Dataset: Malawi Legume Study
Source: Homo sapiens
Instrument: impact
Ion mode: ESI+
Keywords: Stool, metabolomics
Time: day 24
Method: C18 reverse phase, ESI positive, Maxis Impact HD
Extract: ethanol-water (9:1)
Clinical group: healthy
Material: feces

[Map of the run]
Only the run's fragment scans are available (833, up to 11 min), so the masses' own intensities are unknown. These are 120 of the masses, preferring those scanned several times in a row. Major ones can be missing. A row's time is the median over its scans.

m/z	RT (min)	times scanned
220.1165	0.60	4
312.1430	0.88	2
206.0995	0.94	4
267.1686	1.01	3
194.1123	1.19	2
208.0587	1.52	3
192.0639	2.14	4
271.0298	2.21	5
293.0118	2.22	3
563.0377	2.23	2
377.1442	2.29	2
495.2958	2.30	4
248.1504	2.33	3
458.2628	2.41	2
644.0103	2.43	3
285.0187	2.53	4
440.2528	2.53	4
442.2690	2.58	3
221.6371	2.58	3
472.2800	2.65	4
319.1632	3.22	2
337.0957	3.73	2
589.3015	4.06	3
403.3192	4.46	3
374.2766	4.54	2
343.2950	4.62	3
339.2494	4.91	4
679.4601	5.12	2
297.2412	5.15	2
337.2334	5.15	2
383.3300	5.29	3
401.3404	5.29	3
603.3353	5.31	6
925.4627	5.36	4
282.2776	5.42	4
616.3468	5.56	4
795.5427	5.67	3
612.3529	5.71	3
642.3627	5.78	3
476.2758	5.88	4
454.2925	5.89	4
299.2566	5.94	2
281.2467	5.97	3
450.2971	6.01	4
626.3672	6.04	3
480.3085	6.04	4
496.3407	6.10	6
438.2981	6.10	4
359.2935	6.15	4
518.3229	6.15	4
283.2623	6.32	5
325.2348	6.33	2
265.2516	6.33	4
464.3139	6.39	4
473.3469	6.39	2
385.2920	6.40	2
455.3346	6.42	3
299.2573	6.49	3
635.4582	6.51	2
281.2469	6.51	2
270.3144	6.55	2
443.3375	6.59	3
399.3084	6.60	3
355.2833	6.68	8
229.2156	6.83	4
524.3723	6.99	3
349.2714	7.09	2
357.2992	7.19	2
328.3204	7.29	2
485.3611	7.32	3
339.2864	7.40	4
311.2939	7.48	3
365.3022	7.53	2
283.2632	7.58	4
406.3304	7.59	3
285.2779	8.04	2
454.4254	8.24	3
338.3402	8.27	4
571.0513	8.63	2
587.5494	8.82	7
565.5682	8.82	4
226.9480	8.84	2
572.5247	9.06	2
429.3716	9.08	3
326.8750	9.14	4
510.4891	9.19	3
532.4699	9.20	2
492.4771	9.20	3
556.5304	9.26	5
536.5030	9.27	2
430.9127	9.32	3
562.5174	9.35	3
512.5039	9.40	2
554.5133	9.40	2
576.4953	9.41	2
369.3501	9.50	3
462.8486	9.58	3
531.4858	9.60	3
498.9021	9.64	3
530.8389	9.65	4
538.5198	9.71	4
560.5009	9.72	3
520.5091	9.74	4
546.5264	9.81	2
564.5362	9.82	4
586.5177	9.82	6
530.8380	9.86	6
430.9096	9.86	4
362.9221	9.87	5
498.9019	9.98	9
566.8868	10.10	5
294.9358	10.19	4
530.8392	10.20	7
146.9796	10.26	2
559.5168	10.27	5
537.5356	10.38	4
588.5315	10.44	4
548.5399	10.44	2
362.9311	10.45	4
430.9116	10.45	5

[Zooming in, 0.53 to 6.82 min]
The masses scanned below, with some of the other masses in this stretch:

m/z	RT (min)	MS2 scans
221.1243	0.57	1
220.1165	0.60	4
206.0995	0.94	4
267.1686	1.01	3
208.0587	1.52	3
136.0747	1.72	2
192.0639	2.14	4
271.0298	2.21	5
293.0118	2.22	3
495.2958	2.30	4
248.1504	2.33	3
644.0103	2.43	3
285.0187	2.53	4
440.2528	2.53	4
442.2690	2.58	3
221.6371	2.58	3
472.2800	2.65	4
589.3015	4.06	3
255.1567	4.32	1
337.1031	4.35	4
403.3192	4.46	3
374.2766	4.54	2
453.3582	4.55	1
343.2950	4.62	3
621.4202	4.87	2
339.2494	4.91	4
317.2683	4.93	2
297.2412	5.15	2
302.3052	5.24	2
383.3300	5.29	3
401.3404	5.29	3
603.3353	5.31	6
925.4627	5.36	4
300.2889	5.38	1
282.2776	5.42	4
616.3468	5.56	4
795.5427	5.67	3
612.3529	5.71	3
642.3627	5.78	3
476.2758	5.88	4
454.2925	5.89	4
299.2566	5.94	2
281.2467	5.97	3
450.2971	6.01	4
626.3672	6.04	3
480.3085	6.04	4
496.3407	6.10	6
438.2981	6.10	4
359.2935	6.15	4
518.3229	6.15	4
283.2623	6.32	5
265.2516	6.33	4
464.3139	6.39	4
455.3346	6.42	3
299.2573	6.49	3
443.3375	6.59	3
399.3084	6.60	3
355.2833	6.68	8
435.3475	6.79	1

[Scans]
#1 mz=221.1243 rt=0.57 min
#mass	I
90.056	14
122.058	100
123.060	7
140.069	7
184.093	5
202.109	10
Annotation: Ion formula C10H18N2NaO2+; adduct and structure open.
Peaks: 90.056 C3H8NO2+ (C7H10NNa lost); 122.058 C5H9NNaO+ (C5H9NO lost); 140.069 C5H11NNaO2+ (C5H7N lost)

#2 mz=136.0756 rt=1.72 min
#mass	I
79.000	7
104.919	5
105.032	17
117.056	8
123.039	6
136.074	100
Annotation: Ion formula C8H10NO+; adduct and structure open.
Peaks: 105.032 C7H5O+ (CH5N lost); 136.074 C8H10NO+ (precursor)

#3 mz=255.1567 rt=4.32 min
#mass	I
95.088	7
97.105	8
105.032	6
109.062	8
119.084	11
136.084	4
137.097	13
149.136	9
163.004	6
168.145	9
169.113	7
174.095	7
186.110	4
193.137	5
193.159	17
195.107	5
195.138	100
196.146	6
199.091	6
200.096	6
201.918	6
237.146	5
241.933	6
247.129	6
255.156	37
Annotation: Ion formula C12H24NaO4+; adduct and structure open.
Peaks: 109.062 C5H10NaO+ (C7H14O3 lost); 137.097 C9H13O+; 195.138 C12H19O2+; 237.146 C12H22NaO3+ (H2O lost); 255.156 C12H24NaO4+ (precursor)

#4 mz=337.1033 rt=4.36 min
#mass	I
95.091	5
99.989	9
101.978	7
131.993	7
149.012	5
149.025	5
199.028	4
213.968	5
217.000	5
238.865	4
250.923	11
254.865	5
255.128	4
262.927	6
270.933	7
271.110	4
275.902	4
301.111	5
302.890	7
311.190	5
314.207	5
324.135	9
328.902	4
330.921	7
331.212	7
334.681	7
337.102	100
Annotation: Tentative composition C18H18NaO5+. This ion alone may not settle the call.

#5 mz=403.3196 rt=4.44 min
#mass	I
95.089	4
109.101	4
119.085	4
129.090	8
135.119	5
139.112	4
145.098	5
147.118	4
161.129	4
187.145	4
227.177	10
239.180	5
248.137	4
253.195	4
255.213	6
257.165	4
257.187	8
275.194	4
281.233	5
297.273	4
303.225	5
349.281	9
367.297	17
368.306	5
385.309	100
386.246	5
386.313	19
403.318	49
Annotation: Ion formula C26H43O3+; adduct and structure open. A better scan would help confirm this.
Peaks: 129.090 C7H13O2+; 367.297 C26H39O+ (2 H2O lost); 385.309 C26H41O2+ (H2O lost); 403.318 C26H43O3+ (precursor)

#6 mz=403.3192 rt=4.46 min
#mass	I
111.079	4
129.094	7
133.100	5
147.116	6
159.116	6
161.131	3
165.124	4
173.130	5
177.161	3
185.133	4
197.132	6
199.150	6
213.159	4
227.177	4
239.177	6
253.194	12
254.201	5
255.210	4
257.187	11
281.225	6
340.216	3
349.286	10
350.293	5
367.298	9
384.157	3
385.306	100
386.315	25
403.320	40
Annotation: Ion formula C26H43O3+; adduct and structure open. A better scan would help confirm this.

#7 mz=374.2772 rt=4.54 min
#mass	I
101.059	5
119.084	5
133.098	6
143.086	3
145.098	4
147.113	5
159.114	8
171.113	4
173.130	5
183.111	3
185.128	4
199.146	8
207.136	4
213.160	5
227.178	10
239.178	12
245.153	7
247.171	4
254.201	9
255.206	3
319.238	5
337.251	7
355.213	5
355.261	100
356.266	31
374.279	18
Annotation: Candidate ion formulas, none certain: C20H37N3NaO2+ 0.09. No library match.

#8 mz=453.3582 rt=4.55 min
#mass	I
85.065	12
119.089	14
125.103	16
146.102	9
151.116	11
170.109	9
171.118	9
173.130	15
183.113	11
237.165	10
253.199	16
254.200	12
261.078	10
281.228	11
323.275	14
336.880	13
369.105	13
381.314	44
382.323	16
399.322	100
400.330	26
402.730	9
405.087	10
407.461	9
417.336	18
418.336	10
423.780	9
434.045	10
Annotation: Ion formula C27H49O5+; adduct and structure open. Class: Steroids and steroid derivatives.
Peaks: 85.065 C5H9O+; 237.165 C18H21+; 323.275 C24H35+; 381.314 C27H41O+; 399.322 C27H43O2+ (3 H2O lost); 417.336 C27H45O3+ (2 H2O lost)

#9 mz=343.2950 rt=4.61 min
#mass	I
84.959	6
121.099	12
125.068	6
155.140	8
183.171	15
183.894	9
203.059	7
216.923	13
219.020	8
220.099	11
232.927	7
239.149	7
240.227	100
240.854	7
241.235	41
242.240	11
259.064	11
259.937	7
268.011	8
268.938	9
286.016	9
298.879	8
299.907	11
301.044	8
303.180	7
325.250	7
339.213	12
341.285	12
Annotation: Tentative composition C19H39N2O3+. Some main peaks are unassigned, so the spectrum may be mixed.

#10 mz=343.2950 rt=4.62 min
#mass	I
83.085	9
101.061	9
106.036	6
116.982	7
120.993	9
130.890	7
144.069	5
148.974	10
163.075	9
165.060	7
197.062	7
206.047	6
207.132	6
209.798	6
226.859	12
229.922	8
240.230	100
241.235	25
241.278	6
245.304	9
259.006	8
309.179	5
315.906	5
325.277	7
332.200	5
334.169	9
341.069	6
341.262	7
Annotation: Tentative composition C19H39N2O3+. Class: Carboxylic acids and derivatives.
Peaks: 83.085 C6H11+; 101.061 C5H9O2+; 163.075 C10H11O2+; 240.230 C15H30NO+ (C4H9NO2 lost)

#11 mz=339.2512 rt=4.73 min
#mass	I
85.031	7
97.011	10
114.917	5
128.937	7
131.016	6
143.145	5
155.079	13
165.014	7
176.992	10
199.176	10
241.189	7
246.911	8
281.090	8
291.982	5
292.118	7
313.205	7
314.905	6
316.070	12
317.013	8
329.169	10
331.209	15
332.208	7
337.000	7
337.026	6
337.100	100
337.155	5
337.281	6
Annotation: Tentative composition C18H36NaO4+. A better scan would help confirm this. Some main peaks are unassigned, so the spectrum may be mixed.

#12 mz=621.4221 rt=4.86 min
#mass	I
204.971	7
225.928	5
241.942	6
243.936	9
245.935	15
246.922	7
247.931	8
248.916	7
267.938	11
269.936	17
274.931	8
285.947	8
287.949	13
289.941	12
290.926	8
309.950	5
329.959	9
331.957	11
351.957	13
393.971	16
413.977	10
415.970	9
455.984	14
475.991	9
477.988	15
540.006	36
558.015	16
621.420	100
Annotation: Tentative composition C30H62NaO11+. This ion alone may not settle the call. Some main peaks are unassigned, so the spectrum may be mixed.

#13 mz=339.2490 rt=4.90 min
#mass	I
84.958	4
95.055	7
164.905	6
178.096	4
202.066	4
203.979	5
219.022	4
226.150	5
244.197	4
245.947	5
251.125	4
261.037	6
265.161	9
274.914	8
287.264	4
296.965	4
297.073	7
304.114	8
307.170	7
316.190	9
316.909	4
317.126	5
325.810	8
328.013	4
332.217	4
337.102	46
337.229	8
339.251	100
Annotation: Tentative composition C18H36NaO4+. A better scan would help confirm this.

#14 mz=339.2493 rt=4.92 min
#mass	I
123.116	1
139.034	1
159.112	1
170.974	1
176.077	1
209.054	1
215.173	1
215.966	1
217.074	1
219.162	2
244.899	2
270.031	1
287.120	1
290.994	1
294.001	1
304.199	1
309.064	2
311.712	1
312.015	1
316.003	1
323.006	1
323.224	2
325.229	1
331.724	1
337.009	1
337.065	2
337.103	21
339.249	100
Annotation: Tentative composition C18H36NaO4+. A better scan would help confirm this.

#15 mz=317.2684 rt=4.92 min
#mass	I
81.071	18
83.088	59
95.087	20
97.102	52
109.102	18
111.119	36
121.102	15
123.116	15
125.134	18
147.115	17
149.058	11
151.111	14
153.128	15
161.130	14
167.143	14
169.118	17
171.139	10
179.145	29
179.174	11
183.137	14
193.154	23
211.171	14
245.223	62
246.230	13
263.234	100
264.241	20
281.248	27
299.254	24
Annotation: Ion formula C18H37O4+; adduct and structure open. A better scan would help confirm this.

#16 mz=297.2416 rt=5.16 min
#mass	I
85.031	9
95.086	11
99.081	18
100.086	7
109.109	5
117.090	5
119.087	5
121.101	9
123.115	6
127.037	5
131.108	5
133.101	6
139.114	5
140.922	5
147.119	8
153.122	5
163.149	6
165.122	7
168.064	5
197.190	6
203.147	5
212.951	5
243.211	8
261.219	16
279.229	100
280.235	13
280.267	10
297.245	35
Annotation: Likely formula C18H32O3 ([M+H]+, ion C18H33O3+). Class: Fatty Acyls.
Peaks: 95.086 C7H11+; 99.081 C6H11O+ (C12H22O2 lost); 117.090 C6H13O2+ (C12H20O lost); 121.101 C9H13+ (C9H20O3 lost); 133.101 C10H13+; 163.149 C12H19+ (C6H14O3 lost); 197.190 C13H25O+ (C5H8O2 lost); 243.211 C18H27+ (3 H2O lost); 261.219 C18H29O+ (2 H2O lost); 279.229 C18H31O2+ (H2O lost); 297.245 C18H33O3+ (precursor)

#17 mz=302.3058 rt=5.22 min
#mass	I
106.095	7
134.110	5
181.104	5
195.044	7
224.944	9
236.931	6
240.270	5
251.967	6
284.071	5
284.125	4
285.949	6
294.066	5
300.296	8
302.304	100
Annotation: Tentative composition C18H40NO2+.

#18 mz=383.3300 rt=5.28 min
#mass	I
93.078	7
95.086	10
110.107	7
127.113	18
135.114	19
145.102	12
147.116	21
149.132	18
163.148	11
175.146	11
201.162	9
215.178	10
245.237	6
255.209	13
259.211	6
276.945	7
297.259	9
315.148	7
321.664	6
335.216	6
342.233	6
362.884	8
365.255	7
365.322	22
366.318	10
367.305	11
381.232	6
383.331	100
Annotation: Ion formula C27H43O+; adduct and structure open.

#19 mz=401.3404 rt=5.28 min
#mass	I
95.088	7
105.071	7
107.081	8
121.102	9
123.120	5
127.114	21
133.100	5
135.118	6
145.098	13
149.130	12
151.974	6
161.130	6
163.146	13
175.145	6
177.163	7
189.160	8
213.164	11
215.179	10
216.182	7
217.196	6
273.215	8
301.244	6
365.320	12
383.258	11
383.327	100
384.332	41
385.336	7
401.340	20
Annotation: Ion formula C27H45O2+; adduct and structure open.

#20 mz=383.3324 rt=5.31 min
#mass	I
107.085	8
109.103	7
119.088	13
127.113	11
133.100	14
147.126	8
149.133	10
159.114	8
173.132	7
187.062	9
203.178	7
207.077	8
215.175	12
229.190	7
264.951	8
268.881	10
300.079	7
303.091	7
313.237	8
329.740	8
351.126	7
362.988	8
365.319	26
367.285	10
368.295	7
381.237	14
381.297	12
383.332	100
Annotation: Tentative composition C27H43O+.

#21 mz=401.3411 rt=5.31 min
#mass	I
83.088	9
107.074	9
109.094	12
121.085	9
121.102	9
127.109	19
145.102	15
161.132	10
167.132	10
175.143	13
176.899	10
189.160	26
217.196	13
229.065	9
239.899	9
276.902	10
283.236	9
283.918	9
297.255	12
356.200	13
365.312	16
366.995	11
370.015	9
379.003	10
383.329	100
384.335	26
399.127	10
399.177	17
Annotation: Ion formula C27H45O2+; adduct and structure open. Some main peaks are unassigned, so the spectrum may be mixed.

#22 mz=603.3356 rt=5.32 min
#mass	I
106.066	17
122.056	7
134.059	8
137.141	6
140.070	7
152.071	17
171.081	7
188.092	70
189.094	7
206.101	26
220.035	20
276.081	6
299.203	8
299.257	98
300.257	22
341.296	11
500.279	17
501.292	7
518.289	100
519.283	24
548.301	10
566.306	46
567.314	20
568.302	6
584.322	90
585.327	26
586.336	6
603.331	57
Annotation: Neutral losses: 2 H2O to 567.314. Fragments with one fitting formula: 152.071 C8H10NO2+, 106.066 C7H8N+. No formula scored well. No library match.

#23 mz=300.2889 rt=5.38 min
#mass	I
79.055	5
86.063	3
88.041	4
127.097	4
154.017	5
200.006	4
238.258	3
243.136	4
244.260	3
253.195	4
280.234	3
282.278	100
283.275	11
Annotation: Likely formula C18H37NO2 ([M+H]+, ion C18H38NO2+).
Peaks: 79.055 C6H7+; 282.278 C18H36NO+ (H2O lost)

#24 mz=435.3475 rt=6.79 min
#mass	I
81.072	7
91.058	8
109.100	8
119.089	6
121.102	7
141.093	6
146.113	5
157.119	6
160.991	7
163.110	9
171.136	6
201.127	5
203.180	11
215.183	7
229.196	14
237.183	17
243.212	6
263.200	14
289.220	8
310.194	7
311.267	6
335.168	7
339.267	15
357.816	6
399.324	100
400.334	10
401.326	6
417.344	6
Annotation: Ion formula C27H47O4+; adduct and structure open. Class: Steroids and steroid derivatives.
Peaks: 109.100 C8H13+; 201.127 C14H17O+; 203.180 C15H23+; 229.196 C17H25+; 237.183 C15H25O2+ (C12H22O2 lost); 243.212 C18H27+ (C9H20O4 lost); 263.200 C17H27O2+ (C10H20O2 lost); 339.267 C24H35O+; 399.324 C27H43O2+ (2 H2O lost)

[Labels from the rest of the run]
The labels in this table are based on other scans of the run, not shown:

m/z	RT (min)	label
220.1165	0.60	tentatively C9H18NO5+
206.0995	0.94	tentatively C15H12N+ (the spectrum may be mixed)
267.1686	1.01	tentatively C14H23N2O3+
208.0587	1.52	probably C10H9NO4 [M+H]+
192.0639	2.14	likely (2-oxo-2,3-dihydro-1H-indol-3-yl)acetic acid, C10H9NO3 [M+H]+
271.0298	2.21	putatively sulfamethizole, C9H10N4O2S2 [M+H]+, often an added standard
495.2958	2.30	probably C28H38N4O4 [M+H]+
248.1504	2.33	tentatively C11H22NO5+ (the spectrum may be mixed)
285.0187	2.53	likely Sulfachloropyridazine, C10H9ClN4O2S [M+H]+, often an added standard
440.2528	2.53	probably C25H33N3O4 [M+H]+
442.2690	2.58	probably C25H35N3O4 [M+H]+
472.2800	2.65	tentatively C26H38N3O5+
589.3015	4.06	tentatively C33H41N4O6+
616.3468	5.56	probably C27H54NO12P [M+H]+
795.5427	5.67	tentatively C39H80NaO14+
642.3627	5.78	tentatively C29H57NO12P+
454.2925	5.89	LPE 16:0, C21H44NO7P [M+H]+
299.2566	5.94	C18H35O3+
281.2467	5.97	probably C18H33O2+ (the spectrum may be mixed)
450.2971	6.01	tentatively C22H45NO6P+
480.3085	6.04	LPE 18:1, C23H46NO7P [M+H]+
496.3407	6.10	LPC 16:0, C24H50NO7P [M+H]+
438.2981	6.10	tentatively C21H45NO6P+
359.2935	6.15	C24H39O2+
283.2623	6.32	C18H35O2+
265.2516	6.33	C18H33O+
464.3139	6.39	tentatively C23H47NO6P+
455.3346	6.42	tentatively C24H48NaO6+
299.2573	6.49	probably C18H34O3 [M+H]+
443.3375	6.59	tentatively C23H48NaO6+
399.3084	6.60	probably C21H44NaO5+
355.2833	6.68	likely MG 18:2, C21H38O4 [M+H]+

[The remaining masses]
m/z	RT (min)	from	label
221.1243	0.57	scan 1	C10H18N2NaO2+
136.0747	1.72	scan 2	C8H10NO+
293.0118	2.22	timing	probably [M+Na]+ of the molecule that gives 271.0298 (putatively sulfamethizole), often an added standard
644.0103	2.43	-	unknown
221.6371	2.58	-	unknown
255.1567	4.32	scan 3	C12H24NaO4+
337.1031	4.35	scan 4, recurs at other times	tentatively C18H18NaO5+ (perhaps background, or a peak's tail)
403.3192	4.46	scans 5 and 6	probably C26H43O3+
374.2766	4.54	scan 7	unknown
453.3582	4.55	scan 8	C27H49O5+
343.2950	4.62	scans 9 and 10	tentatively C19H39N2O3+ (the spectrum may be mixed)
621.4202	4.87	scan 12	tentatively C30H62NaO11+ (the spectrum may be mixed)
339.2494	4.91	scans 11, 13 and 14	tentatively C18H36NaO4+ (the spectrum may be mixed)
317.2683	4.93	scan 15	probably C18H37O4+
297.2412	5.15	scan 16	probably C18H32O3 [M+H]+
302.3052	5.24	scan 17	tentatively C18H40NO2+
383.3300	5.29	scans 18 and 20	probably C27H43O+
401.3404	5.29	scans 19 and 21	probably C27H45O2+
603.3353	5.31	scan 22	unknown
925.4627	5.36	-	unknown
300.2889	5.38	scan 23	probably C18H37NO2 [M+H]+
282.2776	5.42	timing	probably [M+H-H2O]+ of the molecule that gives 300.2889 (C18H37NO2)
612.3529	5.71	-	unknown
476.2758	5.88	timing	probably [M+Na]+ of the molecule that gives 454.2925 (LPE 16:0)
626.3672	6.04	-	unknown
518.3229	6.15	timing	probably [M+Na]+ of the molecule that gives 496.3407 (LPC 16:0)
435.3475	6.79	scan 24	C27H47O4+

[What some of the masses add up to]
- At 2.21 min, 2 masses probably come from one molecule, putatively sulfamethizole (C9H10N4O2S2), often an added standard: 271.0298 [M+H]+ and 293.0118 [M+Na]+.
- At 5.38 min, 2 masses probably come from one molecule, C18H37NO2: 300.2889 [M+H]+ and 282.2776 [M+H-H2O]+.
- At 5.89 min, 2 masses probably come from one molecule, LPE 16:0 (C21H44NO7P): 454.2925 [M+H]+ and 476.2758 [M+Na]+.
- At 6.10 min, 2 masses probably come from one molecule, LPC 16:0 (C24H50NO7P): 496.3407 [M+H]+ and 518.3229 [M+Na]+.